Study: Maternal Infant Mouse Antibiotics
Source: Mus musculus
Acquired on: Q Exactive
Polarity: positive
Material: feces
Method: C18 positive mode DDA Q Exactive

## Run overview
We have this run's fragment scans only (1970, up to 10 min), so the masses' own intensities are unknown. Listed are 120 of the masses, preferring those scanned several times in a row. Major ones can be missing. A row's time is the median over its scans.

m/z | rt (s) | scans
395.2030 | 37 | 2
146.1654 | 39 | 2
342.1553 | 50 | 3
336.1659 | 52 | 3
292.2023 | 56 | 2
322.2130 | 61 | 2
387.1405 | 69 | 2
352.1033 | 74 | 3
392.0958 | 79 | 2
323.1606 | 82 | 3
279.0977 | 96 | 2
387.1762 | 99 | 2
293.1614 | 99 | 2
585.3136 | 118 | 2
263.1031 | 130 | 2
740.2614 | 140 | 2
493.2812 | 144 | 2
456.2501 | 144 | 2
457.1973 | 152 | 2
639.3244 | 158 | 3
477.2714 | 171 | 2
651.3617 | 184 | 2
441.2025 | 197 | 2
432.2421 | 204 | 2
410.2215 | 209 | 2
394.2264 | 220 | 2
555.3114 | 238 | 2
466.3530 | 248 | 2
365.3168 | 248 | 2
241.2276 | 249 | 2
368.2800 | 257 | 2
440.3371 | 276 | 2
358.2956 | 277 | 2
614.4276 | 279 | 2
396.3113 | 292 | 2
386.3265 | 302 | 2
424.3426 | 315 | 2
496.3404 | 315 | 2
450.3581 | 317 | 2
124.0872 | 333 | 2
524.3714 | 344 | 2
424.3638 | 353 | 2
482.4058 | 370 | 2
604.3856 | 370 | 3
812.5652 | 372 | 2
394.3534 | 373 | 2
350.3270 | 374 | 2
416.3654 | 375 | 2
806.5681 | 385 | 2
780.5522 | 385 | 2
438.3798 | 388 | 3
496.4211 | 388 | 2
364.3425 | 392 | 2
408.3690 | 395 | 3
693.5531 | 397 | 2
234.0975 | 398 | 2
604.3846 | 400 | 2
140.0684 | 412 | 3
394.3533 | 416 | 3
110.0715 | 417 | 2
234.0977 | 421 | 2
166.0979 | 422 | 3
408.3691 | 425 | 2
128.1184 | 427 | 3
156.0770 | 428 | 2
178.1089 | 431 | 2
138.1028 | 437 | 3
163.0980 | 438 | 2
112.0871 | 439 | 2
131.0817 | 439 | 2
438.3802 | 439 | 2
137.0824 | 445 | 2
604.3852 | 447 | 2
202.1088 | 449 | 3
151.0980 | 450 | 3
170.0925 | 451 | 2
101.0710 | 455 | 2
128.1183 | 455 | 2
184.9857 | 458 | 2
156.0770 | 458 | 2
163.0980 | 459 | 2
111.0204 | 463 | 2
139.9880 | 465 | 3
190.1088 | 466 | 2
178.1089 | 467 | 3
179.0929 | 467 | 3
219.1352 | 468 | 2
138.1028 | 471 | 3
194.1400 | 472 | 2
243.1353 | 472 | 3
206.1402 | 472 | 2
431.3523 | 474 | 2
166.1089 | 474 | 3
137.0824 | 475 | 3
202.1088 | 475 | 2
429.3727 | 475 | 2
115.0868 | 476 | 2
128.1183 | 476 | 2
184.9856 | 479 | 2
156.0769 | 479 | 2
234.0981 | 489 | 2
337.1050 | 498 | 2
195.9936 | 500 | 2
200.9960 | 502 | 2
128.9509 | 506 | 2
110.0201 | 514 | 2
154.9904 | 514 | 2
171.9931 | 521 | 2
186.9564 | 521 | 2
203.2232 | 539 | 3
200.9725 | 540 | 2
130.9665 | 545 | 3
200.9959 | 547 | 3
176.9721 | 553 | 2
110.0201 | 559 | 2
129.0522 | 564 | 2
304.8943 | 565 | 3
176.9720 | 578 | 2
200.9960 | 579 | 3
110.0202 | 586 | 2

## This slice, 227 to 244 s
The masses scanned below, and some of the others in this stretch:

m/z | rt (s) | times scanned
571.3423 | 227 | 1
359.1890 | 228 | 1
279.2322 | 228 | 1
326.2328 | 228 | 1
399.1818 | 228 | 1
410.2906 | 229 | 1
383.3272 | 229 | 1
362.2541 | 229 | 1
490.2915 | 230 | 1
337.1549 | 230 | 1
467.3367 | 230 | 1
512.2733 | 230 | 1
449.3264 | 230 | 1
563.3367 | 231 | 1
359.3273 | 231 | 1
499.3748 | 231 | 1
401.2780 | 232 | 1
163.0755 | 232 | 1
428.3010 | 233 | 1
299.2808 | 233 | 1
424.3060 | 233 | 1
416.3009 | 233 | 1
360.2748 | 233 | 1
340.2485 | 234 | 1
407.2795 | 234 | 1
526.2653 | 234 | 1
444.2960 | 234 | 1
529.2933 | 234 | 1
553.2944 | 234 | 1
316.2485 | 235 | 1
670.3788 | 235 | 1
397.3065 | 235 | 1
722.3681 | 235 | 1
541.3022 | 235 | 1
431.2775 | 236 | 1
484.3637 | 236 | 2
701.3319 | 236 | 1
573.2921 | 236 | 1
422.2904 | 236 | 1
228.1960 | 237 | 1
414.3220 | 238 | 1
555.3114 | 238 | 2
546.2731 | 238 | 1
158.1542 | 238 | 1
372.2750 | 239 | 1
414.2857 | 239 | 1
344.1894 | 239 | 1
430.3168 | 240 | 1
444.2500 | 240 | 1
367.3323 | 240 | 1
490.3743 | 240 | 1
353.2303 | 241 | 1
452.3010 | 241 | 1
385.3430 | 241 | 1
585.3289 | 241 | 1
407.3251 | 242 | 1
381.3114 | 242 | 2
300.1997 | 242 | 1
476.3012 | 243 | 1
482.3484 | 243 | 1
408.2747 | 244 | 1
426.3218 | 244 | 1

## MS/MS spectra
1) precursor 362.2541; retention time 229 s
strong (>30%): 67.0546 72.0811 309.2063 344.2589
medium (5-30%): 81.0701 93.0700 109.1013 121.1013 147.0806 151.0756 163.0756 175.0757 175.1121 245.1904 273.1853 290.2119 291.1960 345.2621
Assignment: Best ion formula, uncertain: C18H36NO6+. (p = 0.53).
Peaks: 67.0546 = C5H7+; 81.0701 = C6H9+; 93.0700 = C7H9+; 109.1013 = C8H13+; 121.1013 = C9H13+; 147.0806 = C10H11O+; 151.0756 = C9H11O2+; 163.0756 = C10H11O2+; 175.0757 = C11H11O2+; 175.1121 = C12H15O+; 245.1904 = C17H25O+; 273.1853 = C18H25O2+; 290.2119 = C18H28NO2+; 291.1960 = C18H27O3+; 309.2063 = C18H29O4+

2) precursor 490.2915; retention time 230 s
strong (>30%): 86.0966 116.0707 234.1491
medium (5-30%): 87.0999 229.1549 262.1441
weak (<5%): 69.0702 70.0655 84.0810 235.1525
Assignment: Best ion formula, uncertain: C26H40N3O6+. (p = 0.86).
Peaks: 69.0702 = C5H9+; 70.0655 = C4H8N+; 86.0966 = C5H12N+; 116.0707 = C5H10NO2+; 229.1549 = C11H21N2O3+; 234.1491 = C14H20NO2+; 262.1441 = C15H20NO3+

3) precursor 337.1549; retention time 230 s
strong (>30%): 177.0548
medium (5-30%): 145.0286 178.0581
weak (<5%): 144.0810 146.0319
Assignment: Likely COc1cc(C=CC(=O)NCCc2c[nH]c3ccccc23)ccc1O (C20H20N2O3, [M+H]+). (p = 0.76).
Peaks: 144.0810 = C10H10N+ from *CCc1c[nH]c2ccccc12; 145.0286 = C9H5O2+; 177.0548 = C10H9O3+ feruloyl acylium
Chance of each structure for C20H20N2O3 [M+H]+: 76% COc1cc(C=CC(=O)NCCc2c[nH]c3ccccc23)ccc1O; 24% something else

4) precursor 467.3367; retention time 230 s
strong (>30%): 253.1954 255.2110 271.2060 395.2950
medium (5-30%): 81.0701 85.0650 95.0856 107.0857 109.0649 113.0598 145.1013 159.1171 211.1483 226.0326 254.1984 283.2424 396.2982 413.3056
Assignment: C27H47O6+; most likely C27H46O6 as [M+H]+. No structure assigned. (p = 0.97).
Peaks: 81.0701 = C6H9+; 85.0650 = C5H9O+; 95.0856 = C7H11+; 107.0857 = C8H11+; 109.0649 = C7H9O+; 113.0598 = C6H9O2+; 145.1013 = C11H13+; 159.1171 = C12H15+; 211.1483 = C16H19+; 253.1954 = C19H25+; 255.2110 = C19H27+; 395.2950 = C27H39O2+; 413.3056 = C27H41O3+
Chance of each structure for C27H46O6 [M+H]+: 23% CC(CCC(O)C(C)C1C(O)CC2C3C(O)CC4CC(O)CCC4(C)C3CCC21C)C(=O)O; 13% CC(CCC(O)C(C)C1CCC2C3C(O)CC4CC(O)CCC4(C)C3CC(O)C12C)C(=O)O; 5% CC(CCC(O)C(C)C1CC(O)C2C3C(O)CC4CC(O)CCC4(C)C3CCC12C)C(=O)O; 59% something else

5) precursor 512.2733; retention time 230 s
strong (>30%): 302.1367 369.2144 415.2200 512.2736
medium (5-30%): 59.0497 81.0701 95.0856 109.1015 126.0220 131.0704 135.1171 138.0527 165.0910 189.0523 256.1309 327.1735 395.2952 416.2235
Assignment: C26H39N3NaO6+; most likely C26H39N3O6 as [M+Na]+. No structure assigned. (p = 0.89). Likely class: Carboxylic acids and derivatives. This scan alone may not settle the call.
Peaks: 59.0497 = C3H7O+; 81.0701 = C6H9+; 95.0856 = C7H11+; 109.1015 = C8H13+; 131.0704 = C6H11O3+; 135.1171 = C10H15+; 138.0527 = C5H9NNaO2+; 165.0910 = C10H13O2+; 189.0523 = C9H10NaO3+; 256.1309 = C14H19NNaO2+; 302.1367 = C15H21NNaO4+; 369.2144 = C20H30N2NaO3+; 415.2200 = C21H32N2NaO5+; 512.2736 = C26H39N3NaO6+ (precursor)

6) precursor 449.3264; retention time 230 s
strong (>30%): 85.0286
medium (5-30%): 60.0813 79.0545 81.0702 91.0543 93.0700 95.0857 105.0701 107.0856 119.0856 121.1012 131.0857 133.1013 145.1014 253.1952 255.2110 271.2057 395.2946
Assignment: Composition C27H45O5+; not identified further. This ion alone may not settle the call. (p = 0.94).
Peaks: 79.0545 = C6H7+; 81.0702 = C6H9+; 85.0286 = C4H5O2+; 91.0543 = C7H7+; 93.0700 = C7H9+; 95.0857 = C7H11+; 105.0701 = C8H9+; 107.0856 = C8H11+; 119.0856 = C9H11+; 121.1012 = C9H13+; 131.0857 = C10H11+; 133.1013 = C10H13+; 145.1014 = C11H13+; 255.2110 = C19H27+; 271.2057 = C19H27O+; 395.2946 = C27H39O2+

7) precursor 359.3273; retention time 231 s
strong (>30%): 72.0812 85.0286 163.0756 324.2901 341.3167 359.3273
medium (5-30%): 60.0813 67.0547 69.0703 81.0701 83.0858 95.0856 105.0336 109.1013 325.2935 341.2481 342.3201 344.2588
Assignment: C20H43N2O3+; most likely C20H42N2O3 as [M+H]+. No structure assigned. (p = 0.85).
Peaks: 60.0813 = C3H10N+; 67.0547 = C5H7+; 69.0703 = C5H9+; 72.0812 = C4H10N+; 81.0701 = C6H9+; 83.0858 = C6H11+; 85.0286 = C4H5O2+; 95.0856 = C7H11+; 105.0336 = C7H5O+; 109.1013 = C8H13+; 324.2901 = C20H38NO2+; 341.3167 = C20H41N2O2+; 359.3273 = C20H43N2O3+ (precursor)
Chance of each structure for C20H42N2O3 [M+H]+: 6% NCCCCNC(=O)CCCCCCCCC(O)CCCCCCO (in silico); 5% NCCCCNC(=O)CCCCCCCC(O)CCCCCCCO (in silico); 89% something else

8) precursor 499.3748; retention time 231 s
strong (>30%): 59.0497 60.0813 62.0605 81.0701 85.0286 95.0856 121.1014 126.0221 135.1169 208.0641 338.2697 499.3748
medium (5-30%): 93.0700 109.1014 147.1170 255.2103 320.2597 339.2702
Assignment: Best ion formula, uncertain: C27H51N2O6+. This ion alone may not settle the call. (p = 0.80).
Peaks: 59.0497 = C3H7O+; 60.0813 = C3H10N+; 62.0605 = C2H8NO+; 81.0701 = C6H9+; 85.0286 = C4H5O2+; 93.0700 = C7H9+; 95.0856 = C7H11+; 109.1014 = C8H13+; 121.1014 = C9H13+; 135.1169 = C10H15+; 147.1170 = C11H15+; 255.2103 = C19H27+; 320.2597 = C20H34NO2+; 338.2697 = C20H36NO3+; 499.3748 = C27H51N2O6+ (precursor)

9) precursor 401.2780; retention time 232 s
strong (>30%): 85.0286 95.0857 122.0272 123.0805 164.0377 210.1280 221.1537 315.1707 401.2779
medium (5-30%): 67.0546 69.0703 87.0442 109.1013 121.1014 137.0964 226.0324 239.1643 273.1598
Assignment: C22H38N2NaO3+; most likely C22H38N2O3 as [M+Na]+. No structure assigned. This ion alone may not settle the call. (p = 0.83).
Peaks: 67.0546 = C5H7+; 69.0703 = C5H9+; 85.0286 = C4H5O2+; 87.0442 = C4H7O2+; 95.0857 = C7H11+; 109.1013 = C8H13+; 121.1014 = C9H13+; 123.0805 = C8H11O+; 137.0964 = C9H13O+; 210.1280 = C15H16N+; 221.1537 = C14H21O2+; 239.1643 = C14H23O3+; 401.2779 = C22H38N2NaO3+ (precursor)

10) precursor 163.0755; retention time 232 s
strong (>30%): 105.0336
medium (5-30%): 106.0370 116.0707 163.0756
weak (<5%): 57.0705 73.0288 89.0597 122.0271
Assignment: Composition C10H11O2+; not identified further. Possibly formed in the source. (p = 1.00).
Peaks: 105.0336 = C7H5O+; 163.0756 = C10H11O2+ (precursor)

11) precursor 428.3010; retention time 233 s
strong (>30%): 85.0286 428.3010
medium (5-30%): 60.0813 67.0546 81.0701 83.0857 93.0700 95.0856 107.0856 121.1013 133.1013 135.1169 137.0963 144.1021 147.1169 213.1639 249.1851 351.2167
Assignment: Fragments are those of a acylcarnitine. Mass fits CAR 16:2;O2, C23H41NO6, as [M+H]+. Only the carbons, unsaturation and extra oxygens of the chain are known.
Peaks: 60.0813 = C3H10N+; 67.0546 = C5H7+; 81.0701 = C6H9+; 83.0857 = C6H11+; 85.0286 = C4H5O2+; 93.0700 = C7H9+; 95.0856 = C7H11+; 107.0856 = C8H11+; 121.1013 = C9H13+; 133.1013 = C10H13+; 135.1169 = C10H15+; 137.0963 = C9H13O+; 144.1021 = C7H14NO2+; 147.1169 = C11H15+; 213.1639 = C16H21+; 249.1851 = C16H25O2+; 351.2167 = C20H31O5+; 428.3010 = C23H42NO6+ (precursor)

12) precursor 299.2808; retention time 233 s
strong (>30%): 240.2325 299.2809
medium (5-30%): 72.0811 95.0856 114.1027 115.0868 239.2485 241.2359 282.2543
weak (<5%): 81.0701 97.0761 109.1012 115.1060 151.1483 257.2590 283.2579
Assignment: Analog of 1-(4-aminobutyl)guanidine dodecanoic acid (CCCCCCCCCCCC(=O)NCCCCN=C(N)N); mass difference -14.0157, -CH2. Ion C16H35N4O+, neutral C16H34N4O. Suggests one CH2 fewer (demethylated form or lower homolog). The formula is firmer than the structure.
Peaks: 72.0811 = C4H10N+; 81.0701 = C6H9+; 95.0856 = C7H11+; 97.0761 = C5H9N2+; 109.1012 = C8H13+; 114.1027 = C5H12N3+; 115.0868 = C5H11N2O+; 239.2485 = C15H31N2+; 240.2325 = C15H30NO+; 257.2590 = C15H33N2O+; 282.2543 = C16H32N3O+; 299.2809 = C16H35N4O+ (precursor)

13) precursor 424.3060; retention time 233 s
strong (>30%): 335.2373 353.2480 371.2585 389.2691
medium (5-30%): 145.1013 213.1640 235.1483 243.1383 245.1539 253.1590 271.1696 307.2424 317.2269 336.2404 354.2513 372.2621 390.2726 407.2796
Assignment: [M+NH4]+ of C24H38O5; best candidate, uncertain: 7-Ketodeoxycholic acid, CC(CCC(=O)O)C1CCC2C3C(=O)CC4CC(O)CCC4(C)C3CC(O)C12C. (p = 0.65). Likely class: Steroids and steroid derivatives.
Peaks: 145.1013 = C11H13+; 213.1640 = C16H21+; 307.2424 = C23H31+; 335.2373 = C24H31O+; 353.2480 = C24H33O2+; 371.2585 = C24H35O3+; 389.2691 = C24H37O4+; 407.2796 = C24H39O5+
Chance of each structure for C24H38O5 [M+NH4]+: 65% 7-Ketodeoxycholic acid, CC(CCC(=O)O)C1CCC2C3C(=O)CC4CC(O)CCC4(C)C3CC(O)C12C; 35% something else

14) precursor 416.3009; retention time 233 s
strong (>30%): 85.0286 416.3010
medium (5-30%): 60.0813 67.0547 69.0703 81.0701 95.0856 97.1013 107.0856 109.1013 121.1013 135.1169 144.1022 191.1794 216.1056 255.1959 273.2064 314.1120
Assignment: acylcarnitine; CAR 15:1;O2; C22H41NO6; [M+H]+.
Peaks: 60.0813 = C3H10N+; 67.0547 = C5H7+; 69.0703 = C5H9+; 81.0701 = C6H9+; 85.0286 = C4H5O2+; 95.0856 = C7H11+; 97.1013 = C7H13+; 107.0856 = C8H11+; 109.1013 = C8H13+; 121.1013 = C9H13+; 135.1169 = C10H15+; 144.1022 = C7H14NO2+; 191.1794 = C14H23+; 255.1959 = C15H27O3+; 273.2064 = C15H29O4+; 416.3010 = C22H42NO6+ (precursor)

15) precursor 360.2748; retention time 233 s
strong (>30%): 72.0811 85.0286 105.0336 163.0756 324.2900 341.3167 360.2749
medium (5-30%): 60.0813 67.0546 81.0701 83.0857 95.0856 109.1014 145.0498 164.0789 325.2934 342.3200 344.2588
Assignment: acylcarnitine; CAR 12:0;O; C19H37NO5; [M+H]+. Only the carbons, unsaturation and extra oxygens of the chain are known.
Peaks: 60.0813 = C3H10N+; 67.0546 = C5H7+; 72.0811 = C4H10N+; 81.0701 = C6H9+; 83.0857 = C6H11+; 85.0286 = C4H5O2+; 95.0856 = C7H11+; 105.0336 = C7H5O+; 109.1014 = C8H13+; 145.0498 = C6H9O4+; 163.0756 = C10H11O2+; 360.2749 = C19H38NO5+ (precursor)

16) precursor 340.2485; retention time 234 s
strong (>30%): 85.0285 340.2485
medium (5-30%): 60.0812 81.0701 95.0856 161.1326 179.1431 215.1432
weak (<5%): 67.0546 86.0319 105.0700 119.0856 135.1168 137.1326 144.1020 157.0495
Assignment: Lipid: CAR 12:2 (C19H33NO4, [M+H]+). Double-bond position and branching are not determined.
Peaks: 60.0812 = C3H10N+; 81.0701 = C6H9+; 85.0285 = C4H5O2+; 95.0856 = C7H11+; 137.1326 = C10H17+; 161.1326 = C12H17+; 179.1431 = C12H19O+; 340.2485 = C19H34NO4+ (precursor)

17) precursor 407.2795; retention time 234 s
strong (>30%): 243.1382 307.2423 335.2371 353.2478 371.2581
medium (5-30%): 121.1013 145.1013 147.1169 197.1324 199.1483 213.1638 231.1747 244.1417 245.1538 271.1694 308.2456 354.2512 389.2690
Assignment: Comes out with scan 13, and the two masses fit one molecule, C24H38O5, as [M+NH4]+ there and [M+H]+ here. Going by this scan only: 3-alpha-7-beta-12-keto, C24H38O5, [M+H]+, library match (level 2). SMILES C12C(O)CC3CC(O)CCC3(C)C1CC(=O)C1(C)C(C(C)CCC(=O)O)CCC21.
Peaks: 121.1013 = C9H13+; 145.1013 = C11H13+; 147.1169 = C11H15+; 197.1324 = C15H17+; 199.1483 = C15H19+; 213.1638 = C16H21+; 231.1747 = C16H23O+; 245.1538 = C16H21O2+; 307.2423 = C23H31+; 335.2371 = C24H31O+; 353.2478 = C24H33O2+; 371.2581 = C24H35O3+; 389.2690 = C24H37O4+

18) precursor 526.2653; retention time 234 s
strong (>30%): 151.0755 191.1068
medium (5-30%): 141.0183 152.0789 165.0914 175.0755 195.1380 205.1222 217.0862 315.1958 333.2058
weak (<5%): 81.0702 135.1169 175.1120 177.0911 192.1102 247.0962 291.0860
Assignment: C26H40NO10+; most likely C26H36O10 as [M+NH4]+. No structure assigned. (p = 0.98).
Peaks: 141.0183 = C6H5O4+; 151.0755 = C9H11O2+; 165.0914 = C10H13O2+; 175.0755 = C11H11O2+; 177.0911 = C11H13O2+; 191.1068 = C12H15O2+; 195.1380 = C12H19O2+; 205.1222 = C13H17O2+; 217.0862 = C13H13O3+; 315.1958 = C20H27O3+; 333.2058 = C20H29O4+

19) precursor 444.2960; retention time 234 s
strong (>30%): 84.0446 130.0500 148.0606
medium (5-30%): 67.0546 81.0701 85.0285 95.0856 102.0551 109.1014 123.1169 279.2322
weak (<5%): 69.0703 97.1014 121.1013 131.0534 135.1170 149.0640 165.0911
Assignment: Tentatively 2-(17-carboxyheptadecanoylamino)pentanedioic acid, O=C(O)CCCCCCCCCCCCCCCCC(=O)NC(CCC(=O)O)C(=O)O or a related isomer (C23H41NO7, [M+H]+). (p = 0.52).
Peaks: 67.0546 = C5H7+; 81.0701 = C6H9+; 84.0446 = C4H6NO+; 85.0285 = C4H5O2+; 95.0856 = C7H11+; 102.0551 = C4H8NO2+; 109.1014 = C8H13+; 121.1013 = C9H13+; 123.1169 = C9H15+; 130.0500 = C5H8NO3+; 148.0606 = C5H10NO4+; 279.2322 = C18H31O2+
Chance of each structure for C23H41NO7 [M+H]+: 17% 2-(17-carboxyheptadecanoylamino)pentanedioic acid, O=C(O)CCCCCCCCCCCCCCCCC(=O)NC(CCC(=O)O)C(=O)O; 5% O=C(O)CCC(NC(=O)CCCCCCCC1OC1CCCCCCCCO)C(=O)O (in silico); 4% CCCCCCC(O)CC1OC1CCCCCCCC(=O)NC(CCC(=O)O)C(=O)O (in silico); 74% something else

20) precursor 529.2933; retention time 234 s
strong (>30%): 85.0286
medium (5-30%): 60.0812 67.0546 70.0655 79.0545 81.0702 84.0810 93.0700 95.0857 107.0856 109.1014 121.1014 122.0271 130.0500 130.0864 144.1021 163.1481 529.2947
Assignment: Low-mass fragments fit 163.1481 C12H19+, 144.1021 C7H14NO2+, 130.0864 C6H12NO2+, 130.0500 C5H8NO3+, 121.1014 C9H13+, 109.1014 C8H13+, 107.0856 C8H11+, 95.0857 C7H11+, 93.0700 C7H9+, 85.0286 C4H5O2+, 84.0810 C5H10N+, 81.0702 C6H9+, 79.0545 C6H7+, 70.0655 C4H8N+, 67.0546 C5H7+, 60.0812 C3H10N+. Possible markers: 85.0286 (the acylcarnitine marker).

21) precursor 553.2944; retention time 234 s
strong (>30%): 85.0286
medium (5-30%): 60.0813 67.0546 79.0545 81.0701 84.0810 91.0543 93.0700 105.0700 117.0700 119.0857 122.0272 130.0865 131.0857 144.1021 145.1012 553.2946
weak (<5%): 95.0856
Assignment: Tentative formulas, best first: C28H45N2O7S+ 0.53. Under C28H45N2O7S+: fragments: 145.1012 C11H13+, 144.1021 C7H14NO2+, 131.0857 C10H11+, 130.0865 C6H12NO2+, 122.0272 C3H8NO2S+, 119.0857 C9H11+, 117.0700 C9H9+, 105.0700 C8H9+, 95.0856 C7H11+, 93.0700 C7H9+, 91.0543 C7H7+, 85.0286 C4H5O2+, 84.0810 C5H10N+, 81.0701 C6H9+, 79.0545 C6H7+, 67.0546 C5H7+, 60.0813 C3H10N+.

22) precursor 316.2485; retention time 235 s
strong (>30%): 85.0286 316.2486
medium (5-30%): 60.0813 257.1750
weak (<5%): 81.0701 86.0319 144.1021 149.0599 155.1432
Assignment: Lipid CAR 10:0 (C17H33NO4, [M+H]+), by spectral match. The spectrum gives chain length, not branching or attachment site.
Peaks: 60.0813 = C3H10N+; 81.0701 = C6H9+; 85.0286 = C4H5O2+; 144.1021 = C7H14NO2+; 155.1432 = C10H19O+; 257.1750 = C14H25O4+; 316.2486 = C17H34NO4+ (precursor)

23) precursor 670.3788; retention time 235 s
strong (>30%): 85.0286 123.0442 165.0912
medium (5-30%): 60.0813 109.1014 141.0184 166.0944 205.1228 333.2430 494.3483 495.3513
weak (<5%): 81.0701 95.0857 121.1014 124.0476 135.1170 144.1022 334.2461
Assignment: Low-mass fragments fit 165.0912 C10H13O2+, 141.0184 C6H5O4+, 123.0442 C7H7O2+, 109.1014 C8H13+, 85.0286 C4H5O2+, 60.0813 C3H10N+. Possible markers: 85.0286 (the acylcarnitine marker).

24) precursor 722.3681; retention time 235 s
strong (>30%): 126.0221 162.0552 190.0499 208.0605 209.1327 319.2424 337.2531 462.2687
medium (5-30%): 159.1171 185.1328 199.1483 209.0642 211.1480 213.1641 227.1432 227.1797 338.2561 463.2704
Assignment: Low-mass fragments fit 159.1171 C12H15+.

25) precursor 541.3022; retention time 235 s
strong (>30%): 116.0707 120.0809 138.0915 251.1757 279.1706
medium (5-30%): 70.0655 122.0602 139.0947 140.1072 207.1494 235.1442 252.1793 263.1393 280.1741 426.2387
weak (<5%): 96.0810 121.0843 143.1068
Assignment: C29H41N4O6+; most likely C29H40N4O6 as [M+H]+. No structure assigned. (p = 0.73).
Peaks: 70.0655 = C4H8N+; 96.0810 = C6H10N+; 116.0707 = C5H10NO2+; 120.0809 = C8H10N+; 122.0602 = C7H8NO+; 138.0915 = C8H12NO+; 140.1072 = C8H14NO+; 143.1068 = C8H15O2+; 207.1494 = C12H19N2O+; 235.1442 = C13H19N2O2+; 251.1757 = C14H23N2O2+; 263.1393 = C14H19N2O3+; 279.1706 = C15H23N2O3+; 426.2387 = C24H32N3O4+

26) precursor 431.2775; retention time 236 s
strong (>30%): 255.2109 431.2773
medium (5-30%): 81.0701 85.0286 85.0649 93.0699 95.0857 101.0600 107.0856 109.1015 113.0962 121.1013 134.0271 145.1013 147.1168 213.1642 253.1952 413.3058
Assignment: Tentatively Muricholic acid, CC(CCC(=O)O)C1CCC2C3C(O)C(O)C4CC(O)CCC4(C)C3CCC12C or a related isomer (C24H40O5, [M+Na]+). This scan alone may not settle the call. (p = 0.56).
Peaks: 81.0701 = C6H9+; 85.0286 = C4H5O2+; 85.0649 = C5H9O+; 93.0699 = C7H9+; 95.0857 = C7H11+; 101.0600 = C5H9O2+; 107.0856 = C8H11+; 109.1015 = C8H13+; 113.0962 = C7H13O+; 121.1013 = C9H13+; 145.1013 = C11H13+; 147.1168 = C11H15+; 213.1642 = C16H21+; 255.2109 = C19H27+; 431.2773 = C24H40NaO5+ (precursor)
Chance of each structure for C24H40O5 [M+Na]+: 10% Muricholic acid, CC(CCC(=O)O)C1CCC2C3C(O)C(O)C4CC(O)CCC4(C)C3CCC12C; 6% 3alpha,11beta,12beta-Trihydroxy-5beta-cholan-24-oic Acid, CC(CCC(=O)O)C1CCC2C3CCC4CC(O)CCC4(C)C3C(O)C(O)C12C; 4% 1,3,12-Trihydroxycholan-24-oic acid, CC(CCC(=O)O)C1CCC2C3CCC4CC(O)CC(O)C4(C)C3CC(O)C12C; 3% 3beta,5alpha,6beta-Trihydroxycholan-24-oic Acid, CC(CCC(=O)O)C1CCC2C3CC(O)C4(O)CC(O)CCC4(C)C3CCC12C; 77% something else

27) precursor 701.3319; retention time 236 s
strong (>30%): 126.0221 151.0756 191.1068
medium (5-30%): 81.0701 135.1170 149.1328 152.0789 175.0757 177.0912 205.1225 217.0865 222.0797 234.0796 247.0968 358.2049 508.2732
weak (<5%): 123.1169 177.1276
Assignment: C33H53N2O12S+; most likely C33H49NO12S as [M+NH4]+. No structure assigned. (p = 0.80).
Peaks: 81.0701 = C6H9+; 123.1169 = C9H15+; 126.0221 = C2H8NO3S+; 135.1170 = C10H15+; 149.1328 = C11H17+; 151.0756 = C9H11O2+; 175.0757 = C11H11O2+; 177.0912 = C11H13O2+; 177.1276 = C12H17O+; 191.1068 = C12H15O2+; 205.1225 = C13H17O2+; 217.0865 = C13H13O3+; 222.0797 = C8H16NO4S+; 234.0796 = C9H16NO4S+; 247.0968 = C14H15O4+; 358.2049 = C18H32NO4S+; 508.2732 = C27H42NO6S+
Chance of each structure for C33H49NO12S [M+NH4]+: 12% CC(=CCCC1(C)CCc2cc(OC3OC(C(=O)O)C(O)C(O)C3O)c(C)c(C)c2O1)CCC=C(C)CCC(=O)NCCS(=O)(=O)O (in silico); 88% something else

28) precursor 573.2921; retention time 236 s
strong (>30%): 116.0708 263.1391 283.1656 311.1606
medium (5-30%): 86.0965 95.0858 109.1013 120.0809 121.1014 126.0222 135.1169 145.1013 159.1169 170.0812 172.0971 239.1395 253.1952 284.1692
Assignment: Tentative formulas, best first: C29H41N4O8+ 0.16. Low-mass fragments fit 172.0971 C8H14NO3+, 170.0812 C8H12NO3+, 159.1169 C12H15+, 145.1013 C11H13+, 135.1169 C10H15+, 121.1014 C9H13+, 120.0809 C8H10N+, 116.0708 C5H10NO2+, 109.1013 C8H13+, 95.0858 C7H11+, 86.0965 C5H12N+. Possible markers: 120.0809 (phenylalanine immonium).

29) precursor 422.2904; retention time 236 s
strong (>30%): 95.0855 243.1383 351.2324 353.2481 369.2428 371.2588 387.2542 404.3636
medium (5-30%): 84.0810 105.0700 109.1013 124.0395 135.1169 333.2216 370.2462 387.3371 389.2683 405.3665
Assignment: Best ion formula, uncertain: C24H40NO5+. (p = 0.80).
Peaks: 95.0855 = C7H11+; 105.0700 = C8H9+; 109.1013 = C8H13+; 135.1169 = C10H15+; 333.2216 = C24H29O+; 351.2324 = C24H31O2+; 369.2428 = C24H33O3+; 387.2542 = C24H35O4+

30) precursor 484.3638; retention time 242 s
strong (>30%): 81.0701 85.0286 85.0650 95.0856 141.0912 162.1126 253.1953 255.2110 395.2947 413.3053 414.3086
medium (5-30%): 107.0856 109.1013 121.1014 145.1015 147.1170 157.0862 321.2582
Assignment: Composition C27H50NO6+; not identified further. (p = 0.99).
Peaks: 81.0701 = C6H9+; 85.0286 = C4H5O2+; 85.0650 = C5H9O+; 95.0856 = C7H11+; 107.0856 = C8H11+; 109.1013 = C8H13+; 121.1014 = C9H13+; 141.0912 = C8H13O2+; 145.1015 = C11H13+; 147.1170 = C11H15+; 157.0862 = C8H13O3+; 162.1126 = C7H16NO3+; 253.1953 = C19H25+; 255.2110 = C19H27+; 321.2582 = C24H33+; 395.2947 = C27H39O2+; 413.3053 = C27H41O3+

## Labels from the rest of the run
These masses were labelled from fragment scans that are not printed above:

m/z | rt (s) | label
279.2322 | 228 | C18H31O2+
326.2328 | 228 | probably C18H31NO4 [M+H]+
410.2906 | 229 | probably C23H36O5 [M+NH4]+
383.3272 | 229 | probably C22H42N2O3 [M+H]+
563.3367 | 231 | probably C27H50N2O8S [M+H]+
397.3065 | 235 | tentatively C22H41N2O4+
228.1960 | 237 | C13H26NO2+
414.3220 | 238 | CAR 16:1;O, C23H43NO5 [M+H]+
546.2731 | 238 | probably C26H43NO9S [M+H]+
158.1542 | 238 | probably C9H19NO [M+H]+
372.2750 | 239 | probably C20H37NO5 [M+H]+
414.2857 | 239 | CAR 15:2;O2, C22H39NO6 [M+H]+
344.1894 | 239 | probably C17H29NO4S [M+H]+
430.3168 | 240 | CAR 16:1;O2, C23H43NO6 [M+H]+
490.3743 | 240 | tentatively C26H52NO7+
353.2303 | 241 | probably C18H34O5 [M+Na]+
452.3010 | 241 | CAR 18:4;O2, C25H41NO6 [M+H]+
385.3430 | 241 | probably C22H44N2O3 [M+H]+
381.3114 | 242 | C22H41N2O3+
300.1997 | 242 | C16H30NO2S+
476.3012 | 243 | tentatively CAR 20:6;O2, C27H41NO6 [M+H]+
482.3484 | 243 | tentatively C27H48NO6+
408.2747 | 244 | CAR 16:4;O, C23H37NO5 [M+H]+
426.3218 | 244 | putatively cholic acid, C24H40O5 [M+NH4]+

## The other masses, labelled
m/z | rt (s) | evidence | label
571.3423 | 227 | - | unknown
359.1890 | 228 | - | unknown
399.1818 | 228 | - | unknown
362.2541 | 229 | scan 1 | tentatively C18H36NO6+
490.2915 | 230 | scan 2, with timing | probably [M+H]+ of the molecule that gives 512.2733 (C26H39N3O6)
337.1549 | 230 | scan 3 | likely COc1cc(C=CC(=O)NCCc2c[nH]c3ccccc23)ccc1O, C20H20N2O3 [M+H]+
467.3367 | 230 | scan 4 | probably C27H46O6 [M+H]+
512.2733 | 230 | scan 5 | probably C26H39N3O6 [M+Na]+
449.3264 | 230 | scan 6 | probably C27H45O5+
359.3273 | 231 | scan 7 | probably C20H42N2O3 [M+H]+
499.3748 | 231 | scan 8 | tentatively C27H51N2O6+
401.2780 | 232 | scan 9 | probably C22H38N2O3 [M+Na]+
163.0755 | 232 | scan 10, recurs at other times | C10H11O2+ (perhaps background, or a peak's tail)
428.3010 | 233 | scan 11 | CAR 16:2;O2, C23H41NO6 [M+H]+
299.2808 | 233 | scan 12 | C16H35N4O+
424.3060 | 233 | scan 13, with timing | tentatively 7-Ketodeoxycholic acid, C24H38O5 [M+NH4]+, though it may just be [M+NH4]+ of the molecule that gives 407.2795 (putatively 3-alpha-7-beta-12-keto)
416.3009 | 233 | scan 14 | CAR 15:1;O2, C22H41NO6 [M+H]+
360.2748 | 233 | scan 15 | CAR 12:0;O, C19H37NO5 [M+H]+
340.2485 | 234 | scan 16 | CAR 12:2, C19H33NO4 [M+H]+
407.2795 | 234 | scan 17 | putatively 3-alpha-7-beta-12-keto, C24H38O5 [M+H]+
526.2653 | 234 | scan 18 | probably C26H36O10 [M+NH4]+
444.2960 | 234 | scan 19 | tentatively 2-(17-carboxyheptadecanoylamino)pentanedioic acid or an isomer, C23H41NO7 [M+H]+
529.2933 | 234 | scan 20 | unknown
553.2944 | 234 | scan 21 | unknown
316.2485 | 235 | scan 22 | putatively CAR 10:0, C17H33NO4 [M+H]+
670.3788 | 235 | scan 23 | unknown
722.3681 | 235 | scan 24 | unknown
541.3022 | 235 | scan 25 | probably C29H40N4O6 [M+H]+
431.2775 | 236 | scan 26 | tentatively Muricholic acid or an isomer, C24H40O5 [M+Na]+
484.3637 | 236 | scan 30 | C27H50NO6+
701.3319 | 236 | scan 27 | probably C33H49NO12S [M+NH4]+
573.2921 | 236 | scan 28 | unknown
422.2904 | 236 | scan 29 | tentatively C24H40NO5+
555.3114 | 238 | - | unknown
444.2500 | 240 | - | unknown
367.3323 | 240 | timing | probably [M+H-H2O]+ of the molecule that gives 385.3430 (C22H44N2O3)
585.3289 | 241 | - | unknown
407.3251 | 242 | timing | probably [M+Na]+ of the molecule that gives 385.3430 (C22H44N2O3)

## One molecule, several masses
- At 230 s, 2 masses probably come from one molecule, C26H39N3O6: 512.2733 [M+Na]+ and 490.2915 [M+H]+.
- At 241 s, 3 masses probably come from one molecule, C22H44N2O3: 385.3430 [M+H]+, 407.3251 [M+Na]+ and 367.3323 [M+H-H2O]+.